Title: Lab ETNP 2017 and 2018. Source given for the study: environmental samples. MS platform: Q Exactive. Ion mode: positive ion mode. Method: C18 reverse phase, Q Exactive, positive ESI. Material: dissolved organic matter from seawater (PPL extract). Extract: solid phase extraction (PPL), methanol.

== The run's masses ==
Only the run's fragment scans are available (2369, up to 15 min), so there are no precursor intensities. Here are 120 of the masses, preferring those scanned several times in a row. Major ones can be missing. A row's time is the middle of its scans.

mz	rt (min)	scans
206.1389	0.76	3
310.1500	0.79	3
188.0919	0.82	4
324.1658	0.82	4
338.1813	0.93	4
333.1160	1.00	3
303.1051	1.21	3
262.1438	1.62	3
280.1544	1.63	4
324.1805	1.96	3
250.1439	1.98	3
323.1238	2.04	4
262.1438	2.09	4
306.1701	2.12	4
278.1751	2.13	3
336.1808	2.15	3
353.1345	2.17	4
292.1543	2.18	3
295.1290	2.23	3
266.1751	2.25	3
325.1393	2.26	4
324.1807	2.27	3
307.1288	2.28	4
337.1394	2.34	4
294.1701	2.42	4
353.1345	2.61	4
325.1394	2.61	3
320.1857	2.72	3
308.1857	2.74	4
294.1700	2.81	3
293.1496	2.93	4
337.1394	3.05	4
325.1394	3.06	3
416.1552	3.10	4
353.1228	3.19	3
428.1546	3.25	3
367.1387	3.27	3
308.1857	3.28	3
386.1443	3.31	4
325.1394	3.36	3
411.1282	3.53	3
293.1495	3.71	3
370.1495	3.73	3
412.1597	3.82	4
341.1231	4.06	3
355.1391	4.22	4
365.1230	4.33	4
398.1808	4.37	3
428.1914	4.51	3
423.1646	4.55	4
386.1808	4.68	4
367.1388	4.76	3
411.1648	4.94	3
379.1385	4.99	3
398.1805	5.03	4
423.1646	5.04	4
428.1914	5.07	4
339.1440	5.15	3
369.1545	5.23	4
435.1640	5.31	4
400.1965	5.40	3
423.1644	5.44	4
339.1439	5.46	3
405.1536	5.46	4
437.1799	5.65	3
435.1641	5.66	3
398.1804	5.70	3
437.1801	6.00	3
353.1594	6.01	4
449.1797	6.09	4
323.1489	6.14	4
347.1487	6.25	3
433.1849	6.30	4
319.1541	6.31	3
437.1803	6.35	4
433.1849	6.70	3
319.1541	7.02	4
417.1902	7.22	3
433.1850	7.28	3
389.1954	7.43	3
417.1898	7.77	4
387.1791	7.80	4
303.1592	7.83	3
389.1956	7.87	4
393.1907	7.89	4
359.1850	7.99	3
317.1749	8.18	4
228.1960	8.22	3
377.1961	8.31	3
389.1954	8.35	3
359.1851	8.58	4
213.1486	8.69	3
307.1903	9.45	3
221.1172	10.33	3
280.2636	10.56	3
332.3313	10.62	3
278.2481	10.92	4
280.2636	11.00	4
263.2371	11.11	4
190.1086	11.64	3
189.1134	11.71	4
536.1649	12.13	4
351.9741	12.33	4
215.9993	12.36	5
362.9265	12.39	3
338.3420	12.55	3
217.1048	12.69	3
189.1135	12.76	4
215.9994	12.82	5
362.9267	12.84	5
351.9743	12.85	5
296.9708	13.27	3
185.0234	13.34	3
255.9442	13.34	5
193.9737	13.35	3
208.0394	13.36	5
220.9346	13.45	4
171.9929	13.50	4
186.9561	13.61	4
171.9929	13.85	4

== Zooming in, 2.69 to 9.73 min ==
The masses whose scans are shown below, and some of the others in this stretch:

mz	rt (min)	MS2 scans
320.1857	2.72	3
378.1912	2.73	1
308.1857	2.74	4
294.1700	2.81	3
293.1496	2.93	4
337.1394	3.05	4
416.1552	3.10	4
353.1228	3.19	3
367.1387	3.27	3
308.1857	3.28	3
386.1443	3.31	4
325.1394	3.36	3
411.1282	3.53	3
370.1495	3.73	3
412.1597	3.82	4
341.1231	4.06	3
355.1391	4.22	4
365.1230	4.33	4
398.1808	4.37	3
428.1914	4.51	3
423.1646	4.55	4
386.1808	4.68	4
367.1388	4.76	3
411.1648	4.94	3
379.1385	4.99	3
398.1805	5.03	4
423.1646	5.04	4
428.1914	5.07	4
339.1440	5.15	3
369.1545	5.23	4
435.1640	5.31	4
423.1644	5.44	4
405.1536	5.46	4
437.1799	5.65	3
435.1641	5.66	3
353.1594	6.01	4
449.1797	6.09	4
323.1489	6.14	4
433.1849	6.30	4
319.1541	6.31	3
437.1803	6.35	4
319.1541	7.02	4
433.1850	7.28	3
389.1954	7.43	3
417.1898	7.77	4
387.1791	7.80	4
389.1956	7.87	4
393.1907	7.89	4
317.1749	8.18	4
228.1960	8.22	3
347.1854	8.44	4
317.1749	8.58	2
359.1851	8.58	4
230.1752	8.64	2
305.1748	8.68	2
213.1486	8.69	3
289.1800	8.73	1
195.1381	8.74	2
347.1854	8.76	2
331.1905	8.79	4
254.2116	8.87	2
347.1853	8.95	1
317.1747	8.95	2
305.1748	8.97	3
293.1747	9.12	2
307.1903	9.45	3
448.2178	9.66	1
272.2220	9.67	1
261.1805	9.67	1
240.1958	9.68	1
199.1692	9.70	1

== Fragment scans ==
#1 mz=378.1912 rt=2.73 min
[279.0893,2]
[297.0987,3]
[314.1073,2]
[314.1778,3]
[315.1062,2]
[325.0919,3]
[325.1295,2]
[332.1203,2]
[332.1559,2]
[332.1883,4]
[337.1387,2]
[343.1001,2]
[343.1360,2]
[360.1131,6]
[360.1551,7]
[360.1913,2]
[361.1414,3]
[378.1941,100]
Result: No confident match or formula.

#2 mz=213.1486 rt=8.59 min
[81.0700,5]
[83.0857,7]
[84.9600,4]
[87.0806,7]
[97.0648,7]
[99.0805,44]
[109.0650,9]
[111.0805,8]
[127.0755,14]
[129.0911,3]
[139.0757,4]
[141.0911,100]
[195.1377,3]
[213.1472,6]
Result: Ion formula C12H21O3+; adduct and structure open. Confidence 1.00.
Peak assignments:
213.1472: C12H21O3+ (precursor)
141.0911: C8H13O2+ (loss of C4H8O)
139.0757: C8H11O2+ (loss of C4H10O)
127.0755: C7H11O2+ (loss of C5H10O)
111.0805: C7H11O+
109.0650: C7H9O+
99.0805: C6H11O+
97.0648: C6H9O+
87.0806: C5H11O+
83.0857: C6H11+
81.0700: C6H9+

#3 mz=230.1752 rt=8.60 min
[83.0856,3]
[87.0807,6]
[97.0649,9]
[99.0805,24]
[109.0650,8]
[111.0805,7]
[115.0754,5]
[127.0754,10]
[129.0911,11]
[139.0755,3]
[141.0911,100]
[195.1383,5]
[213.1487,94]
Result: Ion C12H24NO3+, likely [M+NH4]+ of C12H20O3; structure open. Confidence 0.94.
Peak assignments:
213.1487: C12H21O3+ (loss of NH3)
195.1383: C12H19O2+ (loss of H2O + NH3)
141.0911: C8H13O2+ (loss of C4H11NO)
129.0911: C7H13O2+
127.0754: C7H11O2+
115.0754: C6H11O2+
111.0805: C7H11O+
109.0650: C7H9O+
99.0805: C6H11O+
97.0649: C6H9O+
87.0807: C5H11O+

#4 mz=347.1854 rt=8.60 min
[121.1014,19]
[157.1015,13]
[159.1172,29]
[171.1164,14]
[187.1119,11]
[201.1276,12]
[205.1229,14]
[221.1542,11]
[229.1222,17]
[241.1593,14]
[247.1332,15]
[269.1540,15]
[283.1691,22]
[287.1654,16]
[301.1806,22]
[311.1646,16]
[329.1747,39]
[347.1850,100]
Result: Ion formula C20H27O5+; adduct and structure open. Confidence 0.99.
Peak assignments:
347.1850: C20H27O5+ (precursor)
329.1747: C20H25O4+ (loss of H2O)
311.1646: C20H23O3+ (loss of 2 H2O)
301.1806: C19H25O3+ (loss of CH2O2)
287.1654: C18H23O3+ (loss of C2H4O2)
283.1691: C19H23O2+ (loss of CH2O2 + H2O)
269.1540: C18H21O2+ (loss of C2H6O3)
247.1332: C15H19O3+
241.1593: C17H21O+
229.1222: C15H17O2+
221.1542: C14H21O2+
205.1229: C13H17O2+
201.1276: C14H17O+
187.1119: C13H15O+
171.1164: C13H15+
159.1172: C12H15+
157.1015: C12H13+
121.1014: C9H13+

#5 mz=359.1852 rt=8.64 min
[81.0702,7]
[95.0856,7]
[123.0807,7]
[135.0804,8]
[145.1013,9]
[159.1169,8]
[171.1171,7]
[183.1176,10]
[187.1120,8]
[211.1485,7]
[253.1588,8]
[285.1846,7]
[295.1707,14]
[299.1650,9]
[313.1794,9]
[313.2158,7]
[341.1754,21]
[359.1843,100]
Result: Ion formula C21H27O5+; adduct and structure open. Confidence 0.99.
Structure candidates for C21H26O5 [M+H]+, most likely first:
CC(C)C12CC1C1OC13C1(C)CCC4=C(COC4=O)C1CC1OC13C2O, p=15%
CC(C)C12OC1C1OC13C1(C)CCC4=C(COC4=O)C1CC1OC13C2C, p=11%
CC1CC2(C)C(CC3OC34C(=O)C(C(C)C)CC3OC324)C2=C1C(=O)OC2, p=6%
CC(C)C12OC1C1OC13C1(C)CCC4=C(COC4=O)C1CC1CC13C2O, p=6%
CC1=CC(CCC2(C)OC(=O)C3=C2C(=O)C2C(C)CCC2C3C)OC1=O, p=5%
not listed, p=57%
Peak assignments:
359.1843: C21H27O5+ (precursor)
341.1754: C21H25O4+ (loss of H2O)
313.1794: C20H25O3+ (loss of CH2O2)
299.1650: C19H23O3+ (loss of C2H4O2)
285.1846: C19H25O2+ (loss of C2H2O3)
253.1588: C18H21O+
211.1485: C16H19+
187.1120: C13H15O+
183.1176: C14H15+
171.1171: C13H15+
159.1169: C12H15+
145.1013: C11H13+
135.0804: C9H11O+
123.0807: C8H11O+
95.0856: C7H11+
81.0702: C6H9+

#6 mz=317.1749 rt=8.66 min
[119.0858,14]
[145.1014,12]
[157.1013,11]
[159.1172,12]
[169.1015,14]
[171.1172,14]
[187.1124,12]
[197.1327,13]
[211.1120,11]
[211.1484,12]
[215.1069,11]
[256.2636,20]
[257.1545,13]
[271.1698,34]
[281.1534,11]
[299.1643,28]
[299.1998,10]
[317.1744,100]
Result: Ion formula C19H25O4+; adduct and structure open. Confidence 0.99.
Peak assignments:
317.1744: C19H25O4+ (precursor)
299.1643: C19H23O3+ (loss of H2O)
281.1534: C19H21O2+ (loss of 2 H2O)
271.1698: C18H23O2+ (loss of CH2O2)
257.1545: C17H21O2+ (loss of C2H4O2)
215.1069: C14H15O2+
211.1484: C16H19+
211.1120: C15H15O+
197.1327: C15H17+
187.1124: C13H15O+
171.1172: C13H15+
169.1015: C13H13+
159.1172: C12H15+
157.1013: C12H13+
145.1014: C11H13+
119.0858: C9H11+

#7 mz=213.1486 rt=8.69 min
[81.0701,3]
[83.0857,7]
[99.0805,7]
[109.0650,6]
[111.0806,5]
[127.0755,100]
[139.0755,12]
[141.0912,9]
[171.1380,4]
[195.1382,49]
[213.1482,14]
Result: Comes out with scan 3, and the two masses fit one molecule, C12H20O3, as [M+NH4]+ there and [M+H]+ here. So this ion is probably C12H21O3+.
Peak assignments:
213.1482: C12H21O3+ (precursor)
195.1382: C12H19O2+ (loss of H2O)
141.0912: C8H13O2+ (loss of C4H8O)
139.0755: C8H11O2+ (loss of C4H10O)
127.0755: C7H11O2+ (loss of C5H10O)
111.0806: C7H11O+
109.0650: C7H9O+
99.0805: C6H11O+
83.0857: C6H11+

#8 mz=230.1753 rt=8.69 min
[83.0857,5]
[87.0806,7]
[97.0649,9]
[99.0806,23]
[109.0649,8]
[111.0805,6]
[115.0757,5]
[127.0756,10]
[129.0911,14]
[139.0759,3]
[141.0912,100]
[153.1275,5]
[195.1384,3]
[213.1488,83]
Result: Ion C12H24NO3+, likely [M+NH4]+ of C12H20O3; structure open. Confidence 0.94.
Peak assignments:
213.1488: C12H21O3+ (loss of NH3)
153.1275: C10H17O+ (loss of C2H7NO2)
141.0912: C8H13O2+ (loss of C4H11NO)
129.0911: C7H13O2+
127.0756: C7H11O2+
115.0757: C6H11O2+
111.0805: C7H11O+
109.0649: C7H9O+
99.0806: C6H11O+
97.0649: C6H9O+
87.0806: C5H11O+
83.0857: C6H11+

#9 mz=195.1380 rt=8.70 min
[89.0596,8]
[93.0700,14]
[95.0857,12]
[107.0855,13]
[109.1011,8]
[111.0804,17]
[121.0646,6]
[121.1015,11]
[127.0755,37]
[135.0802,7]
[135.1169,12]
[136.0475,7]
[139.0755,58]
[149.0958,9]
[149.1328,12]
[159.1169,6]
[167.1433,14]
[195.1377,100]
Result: Ion formula C12H19O2+; adduct and structure open. Confidence 1.00.
Peak assignments:
195.1377: C12H19O2+ (precursor)
167.1433: C11H19O+ (loss of CO)
159.1169: C12H15+ (loss of 2 H2O)
149.1328: C11H17+ (loss of CH2O2)
149.0958: C10H13O+ (loss of C2H6O)
139.0755: C8H11O2+ (loss of C4H8)
135.1169: C10H15+ (loss of C2H4O2)
135.0802: C9H11O+ (loss of C3H8O)
127.0755: C7H11O2+ (loss of C5H8)
121.1015: C9H13+ (loss of C3H6O2)
121.0646: C8H9O+ (loss of C4H10O)
111.0804: C7H11O+ (loss of C5H8O)
109.1011: C8H13+ (loss of C4H6O2)
107.0855: C8H11+ (loss of C4H8O2)
95.0857: C7H11+
93.0700: C7H9+

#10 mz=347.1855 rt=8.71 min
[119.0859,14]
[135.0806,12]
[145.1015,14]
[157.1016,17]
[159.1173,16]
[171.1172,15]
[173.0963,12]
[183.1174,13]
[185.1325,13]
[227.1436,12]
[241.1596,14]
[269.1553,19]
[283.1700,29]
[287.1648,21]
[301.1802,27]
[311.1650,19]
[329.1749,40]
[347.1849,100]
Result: Ion formula C20H27O5+; adduct and structure open. Confidence 1.00.
Peak assignments:
347.1849: C20H27O5+ (precursor)
329.1749: C20H25O4+ (loss of H2O)
311.1650: C20H23O3+ (loss of 2 H2O)
301.1802: C19H25O3+ (loss of CH2O2)
287.1648: C18H23O3+ (loss of C2H4O2)
283.1700: C19H23O2+ (loss of CH2O2 + H2O)
241.1596: C17H21O+
227.1436: C16H19O+
185.1325: C14H17+
183.1174: C14H15+
173.0963: C12H13O+
171.1172: C13H15+
159.1173: C12H15+
157.1016: C12H13+
145.1015: C11H13+
135.0806: C9H11O+
119.0859: C9H11+

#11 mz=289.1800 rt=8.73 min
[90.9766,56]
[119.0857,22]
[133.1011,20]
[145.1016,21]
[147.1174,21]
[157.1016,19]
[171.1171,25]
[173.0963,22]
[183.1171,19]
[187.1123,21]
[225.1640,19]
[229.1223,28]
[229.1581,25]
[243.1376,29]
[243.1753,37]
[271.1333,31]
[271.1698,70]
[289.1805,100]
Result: Ion formula C18H25O3+; adduct and structure open. Confidence 0.98.
Peak assignments:
289.1805: C18H25O3+ (precursor)
271.1698: C18H23O2+ (loss of H2O)
243.1753: C17H23O+ (loss of CH2O2)
243.1376: C16H19O2+ (loss of C2H6O)
229.1581: C16H21O+ (loss of C2H4O2)
229.1223: C15H17O2+ (loss of C3H8O)
225.1640: C17H21+ (loss of CH2O2 + H2O)
187.1123: C13H15O+
183.1171: C14H15+
173.0963: C12H13O+
171.1171: C13H15+
157.1016: C12H13+
147.1174: C11H15+
145.1016: C11H13+
133.1011: C10H13+
119.0857: C9H11+

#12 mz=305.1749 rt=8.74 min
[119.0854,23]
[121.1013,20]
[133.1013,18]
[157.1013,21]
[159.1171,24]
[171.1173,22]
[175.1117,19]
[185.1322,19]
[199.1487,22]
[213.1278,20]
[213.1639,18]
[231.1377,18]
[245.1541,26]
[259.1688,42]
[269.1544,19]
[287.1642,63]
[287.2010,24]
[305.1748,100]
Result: Ion formula C18H25O4+; adduct and structure open. Confidence 1.00.
Peak assignments:
305.1748: C18H25O4+ (precursor)
287.1642: C18H23O3+ (loss of H2O)
269.1544: C18H21O2+ (loss of 2 H2O)
259.1688: C17H23O2+ (loss of CH2O2)
245.1541: C16H21O2+ (loss of C2H4O2)
231.1377: C15H19O2+ (loss of C3H6O2)
213.1639: C16H21+ (loss of C2H4O4)
213.1278: C15H17O+ (loss of C3H8O3)
199.1487: C15H19+
185.1322: C14H17+
175.1117: C12H15O+
171.1173: C13H15+
159.1171: C12H15+
157.1013: C12H13+
133.1013: C10H13+
121.1013: C9H13+
119.0854: C9H11+

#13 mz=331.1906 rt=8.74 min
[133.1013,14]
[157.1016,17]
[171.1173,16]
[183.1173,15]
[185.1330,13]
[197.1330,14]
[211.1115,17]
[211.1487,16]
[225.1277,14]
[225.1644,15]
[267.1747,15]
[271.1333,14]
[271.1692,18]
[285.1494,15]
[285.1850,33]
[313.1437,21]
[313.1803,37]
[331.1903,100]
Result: Ion formula C20H27O4+; adduct and structure open. Confidence 1.00.
Peak assignments:
331.1903: C20H27O4+ (precursor)
313.1803: C20H25O3+ (loss of H2O)
285.1850: C19H25O2+ (loss of CH2O2)
285.1494: C18H21O3+ (loss of C2H6O)
271.1692: C18H23O2+ (loss of C2H4O2)
271.1333: C17H19O3+ (loss of C3H8O)
267.1747: C19H23O+ (loss of CH2O2 + H2O)
225.1644: C17H21+
225.1277: C16H17O+
211.1487: C16H19+
211.1115: C15H15O+
197.1330: C15H17+
185.1330: C14H17+
183.1173: C14H15+
171.1173: C13H15+
157.1016: C12H13+
133.1013: C10H13+

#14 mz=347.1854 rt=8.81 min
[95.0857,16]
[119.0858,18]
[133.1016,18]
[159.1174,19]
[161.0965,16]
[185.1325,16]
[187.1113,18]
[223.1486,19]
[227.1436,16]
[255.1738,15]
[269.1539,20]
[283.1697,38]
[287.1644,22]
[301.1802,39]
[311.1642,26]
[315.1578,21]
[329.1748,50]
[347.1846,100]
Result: Ion formula C20H27O5+; adduct and structure open. Confidence 1.00.
Peak assignments:
347.1846: C20H27O5+ (precursor)
329.1748: C20H25O4+ (loss of H2O)
311.1642: C20H23O3+ (loss of 2 H2O)
301.1802: C19H25O3+ (loss of CH2O2)
287.1644: C18H23O3+ (loss of C2H4O2)
283.1697: C19H23O2+ (loss of CH2O2 + H2O)
269.1539: C18H21O2+ (loss of C2H6O3)
255.1738: C18H23O+ (loss of C2H4O4)
227.1436: C16H19O+
223.1486: C17H19+
187.1113: C13H15O+
185.1325: C14H17+
161.0965: C11H13O+
159.1174: C12H15+
133.1016: C10H13+
119.0858: C9H11+
95.0857: C7H11+

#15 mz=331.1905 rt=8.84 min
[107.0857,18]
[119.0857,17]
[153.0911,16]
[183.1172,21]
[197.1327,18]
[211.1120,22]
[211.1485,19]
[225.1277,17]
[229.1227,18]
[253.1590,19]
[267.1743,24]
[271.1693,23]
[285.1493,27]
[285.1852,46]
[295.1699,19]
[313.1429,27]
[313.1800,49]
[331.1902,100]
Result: Ion formula C20H27O4+; adduct and structure open. Confidence 1.00.
Peak assignments:
331.1902: C20H27O4+ (precursor)
313.1800: C20H25O3+ (loss of H2O)
295.1699: C20H23O2+ (loss of 2 H2O)
285.1852: C19H25O2+ (loss of CH2O2)
285.1493: C18H21O3+ (loss of C2H6O)
271.1693: C18H23O2+ (loss of C2H4O2)
267.1743: C19H23O+ (loss of CH2O2 + H2O)
253.1590: C18H21O+ (loss of C2H6O3)
229.1227: C15H17O2+
225.1277: C16H17O+
211.1485: C16H19+
211.1120: C15H15O+
197.1327: C15H17+
183.1172: C14H15+
153.0911: C9H13O2+
119.0857: C9H11+
107.0857: C8H11+

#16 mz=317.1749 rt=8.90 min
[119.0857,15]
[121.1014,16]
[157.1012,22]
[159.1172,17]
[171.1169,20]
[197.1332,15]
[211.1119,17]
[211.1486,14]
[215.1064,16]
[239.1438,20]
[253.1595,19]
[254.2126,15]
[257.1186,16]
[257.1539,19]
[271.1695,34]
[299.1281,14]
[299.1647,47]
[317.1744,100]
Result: Ion formula C19H25O4+; adduct and structure open. Confidence 1.00.
Peak assignments:
317.1744: C19H25O4+ (precursor)
299.1647: C19H23O3+ (loss of H2O)
271.1695: C18H23O2+ (loss of CH2O2)
257.1539: C17H21O2+ (loss of C2H4O2)
253.1595: C18H21O+ (loss of CH2O2 + H2O)
239.1438: C17H19O+ (loss of C2H6O3)
215.1064: C14H15O2+
211.1486: C16H19+
211.1119: C15H15O+
197.1332: C15H17+
171.1169: C13H15+
159.1172: C12H15+
157.1012: C12H13+
121.1014: C9H13+
119.0857: C9H11+

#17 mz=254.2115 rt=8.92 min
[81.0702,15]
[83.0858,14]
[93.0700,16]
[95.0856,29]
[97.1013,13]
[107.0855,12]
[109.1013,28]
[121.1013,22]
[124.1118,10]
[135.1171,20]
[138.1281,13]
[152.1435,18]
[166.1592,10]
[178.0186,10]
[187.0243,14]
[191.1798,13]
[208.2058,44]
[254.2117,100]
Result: Ion formula C15H28NO2+; adduct and structure open. Confidence 0.99.
Peak assignments:
254.2117: C15H28NO2+ (precursor)
208.2058: C14H26N+ (loss of CH2O2)
191.1798: C14H23+ (loss of CH5NO2)
166.1592: C11H20N+ (loss of C4H8O2)
152.1435: C10H18N+
138.1281: C9H16N+
135.1171: C10H15+
124.1118: C8H14N+
121.1013: C9H13+
109.1013: C8H13+
107.0855: C8H11+
97.1013: C7H13+
95.0856: C7H11+
93.0700: C7H9+
83.0858: C6H11+
81.0702: C6H9+

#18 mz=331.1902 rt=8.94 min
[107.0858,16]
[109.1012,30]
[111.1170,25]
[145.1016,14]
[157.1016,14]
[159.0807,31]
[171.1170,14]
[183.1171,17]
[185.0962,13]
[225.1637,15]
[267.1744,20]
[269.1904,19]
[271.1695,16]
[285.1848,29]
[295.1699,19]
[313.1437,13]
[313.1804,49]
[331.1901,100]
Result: Ion formula C20H27O4+; adduct and structure open. Confidence 1.00.
Peak assignments:
331.1901: C20H27O4+ (precursor)
313.1804: C20H25O3+ (loss of H2O)
295.1699: C20H23O2+ (loss of 2 H2O)
285.1848: C19H25O2+ (loss of CH2O2)
271.1695: C18H23O2+ (loss of C2H4O2)
269.1904: C19H25O+ (loss of CH2O3)
267.1744: C19H23O+ (loss of CH2O2 + H2O)
225.1637: C17H21+
185.0962: C13H13O+
183.1171: C14H15+
171.1170: C13H15+
159.0807: C11H11O+
157.1016: C12H13+
145.1016: C11H13+
111.1170: C8H15+
109.1012: C8H13+
107.0858: C8H11+

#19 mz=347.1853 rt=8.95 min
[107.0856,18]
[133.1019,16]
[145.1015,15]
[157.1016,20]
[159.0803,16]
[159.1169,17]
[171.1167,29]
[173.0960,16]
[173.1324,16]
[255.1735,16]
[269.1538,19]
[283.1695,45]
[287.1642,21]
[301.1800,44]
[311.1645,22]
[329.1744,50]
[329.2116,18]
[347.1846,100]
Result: Ion formula C20H27O5+; adduct and structure open. Confidence 1.00.
Peak assignments:
347.1846: C20H27O5+ (precursor)
329.1744: C20H25O4+ (loss of H2O)
311.1645: C20H23O3+ (loss of 2 H2O)
301.1800: C19H25O3+ (loss of CH2O2)
287.1642: C18H23O3+ (loss of C2H4O2)
283.1695: C19H23O2+ (loss of CH2O2 + H2O)
269.1538: C18H21O2+ (loss of C2H6O3)
173.1324: C13H17+
173.0960: C12H13O+
171.1167: C13H15+
159.1169: C12H15+
159.0803: C11H11O+
157.1016: C12H13+
145.1015: C11H13+
133.1019: C10H13+
107.0856: C8H11+

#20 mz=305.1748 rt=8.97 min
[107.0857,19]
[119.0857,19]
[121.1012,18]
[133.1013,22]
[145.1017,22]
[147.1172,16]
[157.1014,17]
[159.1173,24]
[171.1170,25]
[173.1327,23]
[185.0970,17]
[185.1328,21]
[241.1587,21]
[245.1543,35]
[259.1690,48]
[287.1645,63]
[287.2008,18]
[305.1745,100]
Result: Ion formula C18H25O4+; adduct and structure open. Confidence 1.00.
Peak assignments:
305.1745: C18H25O4+ (precursor)
287.1645: C18H23O3+ (loss of H2O)
259.1690: C17H23O2+ (loss of CH2O2)
245.1543: C16H21O2+ (loss of C2H4O2)
241.1587: C17H21O+ (loss of CH2O2 + H2O)
185.1328: C14H17+
185.0970: C13H13O+
173.1327: C13H17+
171.1170: C13H15+
159.1173: C12H15+
157.1014: C12H13+
147.1172: C11H15+
145.1017: C11H13+
133.1013: C10H13+
121.1012: C9H13+
119.0857: C9H11+
107.0857: C8H11+

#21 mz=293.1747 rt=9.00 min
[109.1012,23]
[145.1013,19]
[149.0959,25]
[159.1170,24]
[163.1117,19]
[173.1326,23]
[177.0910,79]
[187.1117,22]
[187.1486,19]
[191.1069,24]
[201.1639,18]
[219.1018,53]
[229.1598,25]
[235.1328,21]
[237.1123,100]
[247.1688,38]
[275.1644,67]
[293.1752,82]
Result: Ion formula C17H25O4+; adduct and structure open. Confidence 1.00.
Peak assignments:
293.1752: C17H25O4+ (precursor)
275.1644: C17H23O3+ (loss of H2O)
247.1688: C16H23O2+ (loss of CH2O2)
237.1123: C13H17O4+ (loss of C4H8)
235.1328: C14H19O3+ (loss of C3H6O)
229.1598: C16H21O+ (loss of CH2O2 + H2O)
219.1018: C13H15O3+ (loss of C4H10O)
201.1639: C15H21+ (loss of C2H4O4)
191.1069: C12H15O2+
187.1486: C14H19+
187.1117: C13H15O+
177.0910: C11H13O2+
173.1326: C13H17+
163.1117: C11H15O+
159.1170: C12H15+
149.0959: C10H13O+
145.1013: C11H13+
109.1012: C8H13+

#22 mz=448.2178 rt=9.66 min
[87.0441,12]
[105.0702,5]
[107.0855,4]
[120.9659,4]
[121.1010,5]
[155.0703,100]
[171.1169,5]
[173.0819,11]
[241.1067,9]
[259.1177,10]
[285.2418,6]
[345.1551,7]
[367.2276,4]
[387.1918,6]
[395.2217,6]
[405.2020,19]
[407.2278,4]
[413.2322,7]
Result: Ion C20H34NO10+, likely [M+NH4]+ of C20H30O10; structure open. Confidence 0.96.
Structure candidates for C20H30O10 [M+NH4]+, most likely first:
CC1CC(=O)OC(C)CC(=O)OC(C)CC(=O)OC(C)CC(=O)OC(C)CC(=O)O1, p=44%
not listed, p=56%
Peak assignments:
345.1551: C16H25O8+
285.2418: C17H33O3+
259.1177: C12H19O6+
241.1067: C12H17O5+
173.0819: C8H13O4+
171.1169: C13H15+
155.0703: C8H11O3+
121.1010: C9H13+
107.0855: C8H11+
105.0702: C8H9+
87.0441: C4H7O2+

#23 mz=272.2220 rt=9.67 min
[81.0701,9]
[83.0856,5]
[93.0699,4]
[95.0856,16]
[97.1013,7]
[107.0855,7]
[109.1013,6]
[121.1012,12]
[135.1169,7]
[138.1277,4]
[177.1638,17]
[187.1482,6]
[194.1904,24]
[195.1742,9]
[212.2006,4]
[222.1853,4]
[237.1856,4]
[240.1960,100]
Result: Ion formula C15H30NO3+; adduct and structure open. Confidence 1.00.
Peak assignments:
240.1960: C14H26NO2+ (loss of CH4O)
195.1742: C13H23O+ (loss of C2H7NO2)
194.1904: C13H24N+ (loss of C2H6O3)
187.1482: C14H19+
177.1638: C13H21+
135.1169: C10H15+
121.1012: C9H13+
109.1013: C8H13+
107.0855: C8H11+
97.1013: C7H13+
95.0856: C7H11+
83.0856: C6H11+
81.0701: C6H9+

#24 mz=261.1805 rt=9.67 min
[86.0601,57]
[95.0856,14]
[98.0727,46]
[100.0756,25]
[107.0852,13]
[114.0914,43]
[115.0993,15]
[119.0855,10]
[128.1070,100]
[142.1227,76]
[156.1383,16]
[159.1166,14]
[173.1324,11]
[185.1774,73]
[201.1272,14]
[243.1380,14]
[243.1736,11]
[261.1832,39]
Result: Ion C12H25N2O4+, likely [M+H]+ of C12H24N2O4; structure open. Confidence 0.90.
Peak assignments:
261.1832: C12H25N2O4+ (precursor)
156.1383: C9H18NO+
142.1227: C8H16NO+
128.1070: C7H14NO+
119.0855: C9H11+
114.0914: C6H12NO+
107.0852: C8H11+
100.0756: C5H10NO+
95.0856: C7H11+
86.0601: C4H8NO+

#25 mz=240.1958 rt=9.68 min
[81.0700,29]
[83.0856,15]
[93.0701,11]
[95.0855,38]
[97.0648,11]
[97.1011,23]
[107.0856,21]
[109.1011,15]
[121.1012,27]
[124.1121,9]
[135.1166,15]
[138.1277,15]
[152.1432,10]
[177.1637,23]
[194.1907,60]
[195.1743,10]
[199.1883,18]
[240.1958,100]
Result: Ion formula C14H26NO2+; adduct and structure open. Confidence 1.00.
Peak assignments:
240.1958: C14H26NO2+ (precursor)
195.1743: C13H23O+ (loss of CH3NO)
194.1907: C13H24N+ (loss of CH2O2)
177.1637: C13H21+ (loss of CH5NO2)
152.1432: C10H18N+ (loss of C4H8O2)
138.1277: C9H16N+
135.1166: C10H15+
124.1121: C8H14N+
121.1012: C9H13+
109.1011: C8H13+
107.0856: C8H11+
97.1011: C7H13+
97.0648: C6H9O+
95.0855: C7H11+
93.0701: C7H9+
83.0856: C6H11+
81.0700: C6H9+

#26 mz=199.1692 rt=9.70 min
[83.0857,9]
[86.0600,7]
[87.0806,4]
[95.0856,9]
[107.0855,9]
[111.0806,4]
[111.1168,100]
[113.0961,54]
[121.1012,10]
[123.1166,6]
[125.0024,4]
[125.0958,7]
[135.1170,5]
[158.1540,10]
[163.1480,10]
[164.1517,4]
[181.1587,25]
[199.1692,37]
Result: Ion formula C12H23O2+; adduct and structure open. Confidence 1.00.
Peak assignments:
199.1692: C12H23O2+ (precursor)
181.1587: C12H21O+ (loss of H2O)
163.1480: C12H19+ (loss of 2 H2O)
135.1170: C10H15+
125.0958: C8H13O+ (loss of C4H10O)
123.1166: C9H15+ (loss of C3H8O2)
121.1012: C9H13+
113.0961: C7H13O+ (loss of C5H10O)
111.1168: C8H15+ (loss of C4H8O2)
107.0855: C8H11+
95.0856: C7H11+
83.0857: C6H11+

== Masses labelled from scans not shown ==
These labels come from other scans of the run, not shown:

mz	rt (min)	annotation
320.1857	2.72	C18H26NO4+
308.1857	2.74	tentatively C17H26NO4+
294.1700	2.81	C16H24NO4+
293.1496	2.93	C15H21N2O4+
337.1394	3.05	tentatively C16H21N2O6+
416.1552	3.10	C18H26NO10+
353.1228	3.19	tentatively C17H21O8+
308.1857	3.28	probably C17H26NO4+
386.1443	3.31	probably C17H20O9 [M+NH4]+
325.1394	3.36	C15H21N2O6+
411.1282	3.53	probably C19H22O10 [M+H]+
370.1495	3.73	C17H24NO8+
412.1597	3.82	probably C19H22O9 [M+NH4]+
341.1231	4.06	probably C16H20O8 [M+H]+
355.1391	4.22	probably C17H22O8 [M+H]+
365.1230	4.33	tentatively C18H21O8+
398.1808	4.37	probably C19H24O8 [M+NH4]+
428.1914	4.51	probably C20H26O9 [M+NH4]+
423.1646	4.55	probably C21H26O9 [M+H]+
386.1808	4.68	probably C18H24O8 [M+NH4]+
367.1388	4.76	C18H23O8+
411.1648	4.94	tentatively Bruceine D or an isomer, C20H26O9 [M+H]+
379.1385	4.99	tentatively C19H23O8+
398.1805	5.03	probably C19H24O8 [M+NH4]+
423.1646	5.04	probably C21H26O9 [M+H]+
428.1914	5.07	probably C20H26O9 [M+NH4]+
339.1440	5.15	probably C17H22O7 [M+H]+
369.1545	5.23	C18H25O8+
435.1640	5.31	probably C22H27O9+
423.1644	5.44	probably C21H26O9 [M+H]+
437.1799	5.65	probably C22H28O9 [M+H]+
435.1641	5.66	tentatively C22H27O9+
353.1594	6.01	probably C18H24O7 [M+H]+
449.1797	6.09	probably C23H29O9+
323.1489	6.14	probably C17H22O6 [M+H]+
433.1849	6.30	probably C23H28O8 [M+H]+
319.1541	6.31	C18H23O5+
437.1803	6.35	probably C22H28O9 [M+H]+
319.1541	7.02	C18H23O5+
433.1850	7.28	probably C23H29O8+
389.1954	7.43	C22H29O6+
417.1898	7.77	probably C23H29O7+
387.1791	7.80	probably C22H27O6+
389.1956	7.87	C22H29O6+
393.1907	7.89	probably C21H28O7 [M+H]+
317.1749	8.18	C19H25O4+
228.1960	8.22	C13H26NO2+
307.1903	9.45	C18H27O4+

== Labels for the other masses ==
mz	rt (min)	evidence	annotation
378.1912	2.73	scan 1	no label
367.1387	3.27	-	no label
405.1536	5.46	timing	probably [M+H-H2O]+ of the molecule that gives 423.1644 (C21H26O9)
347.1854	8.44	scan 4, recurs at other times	C20H27O5+ (perhaps background, or a peak's tail)
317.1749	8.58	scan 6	C19H25O4+
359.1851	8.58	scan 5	C21H27O5+
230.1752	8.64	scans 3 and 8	probably C12H20O3 [M+NH4]+
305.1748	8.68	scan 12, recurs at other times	C18H25O4+ (perhaps background, or a peak's tail)
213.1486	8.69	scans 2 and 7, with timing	probably [M+H]+ of the molecule that gives 230.1752 (C12H20O3)
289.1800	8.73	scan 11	C18H25O3+
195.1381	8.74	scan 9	C12H19O2+
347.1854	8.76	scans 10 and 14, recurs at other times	C20H27O5+ (perhaps background, or a peak's tail)
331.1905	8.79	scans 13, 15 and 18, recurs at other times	C20H27O4+ (perhaps background, or a peak's tail)
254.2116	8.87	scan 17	C15H28NO2+
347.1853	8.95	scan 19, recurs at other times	C20H27O5+ (perhaps background, or a peak's tail)
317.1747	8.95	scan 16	C19H25O4+
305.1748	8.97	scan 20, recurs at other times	C18H25O4+ (perhaps background, or a peak's tail)
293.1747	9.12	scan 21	C17H25O4+
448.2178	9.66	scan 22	probably C20H30O10 [M+NH4]+
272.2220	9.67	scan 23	C15H30NO3+
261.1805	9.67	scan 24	probably C12H24N2O4 [M+H]+
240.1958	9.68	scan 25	C14H26NO2+
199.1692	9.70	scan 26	C12H23O2+

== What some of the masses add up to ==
- At 5.44 min, 2 masses probably come from one molecule, C21H26O9: 423.1644 [M+H]+ and 405.1536 [M+H-H2O]+.
- At 8.64 min, 2 masses probably come from one molecule, C12H20O3: 230.1752 [M+NH4]+ and 213.1486 [M+H]+.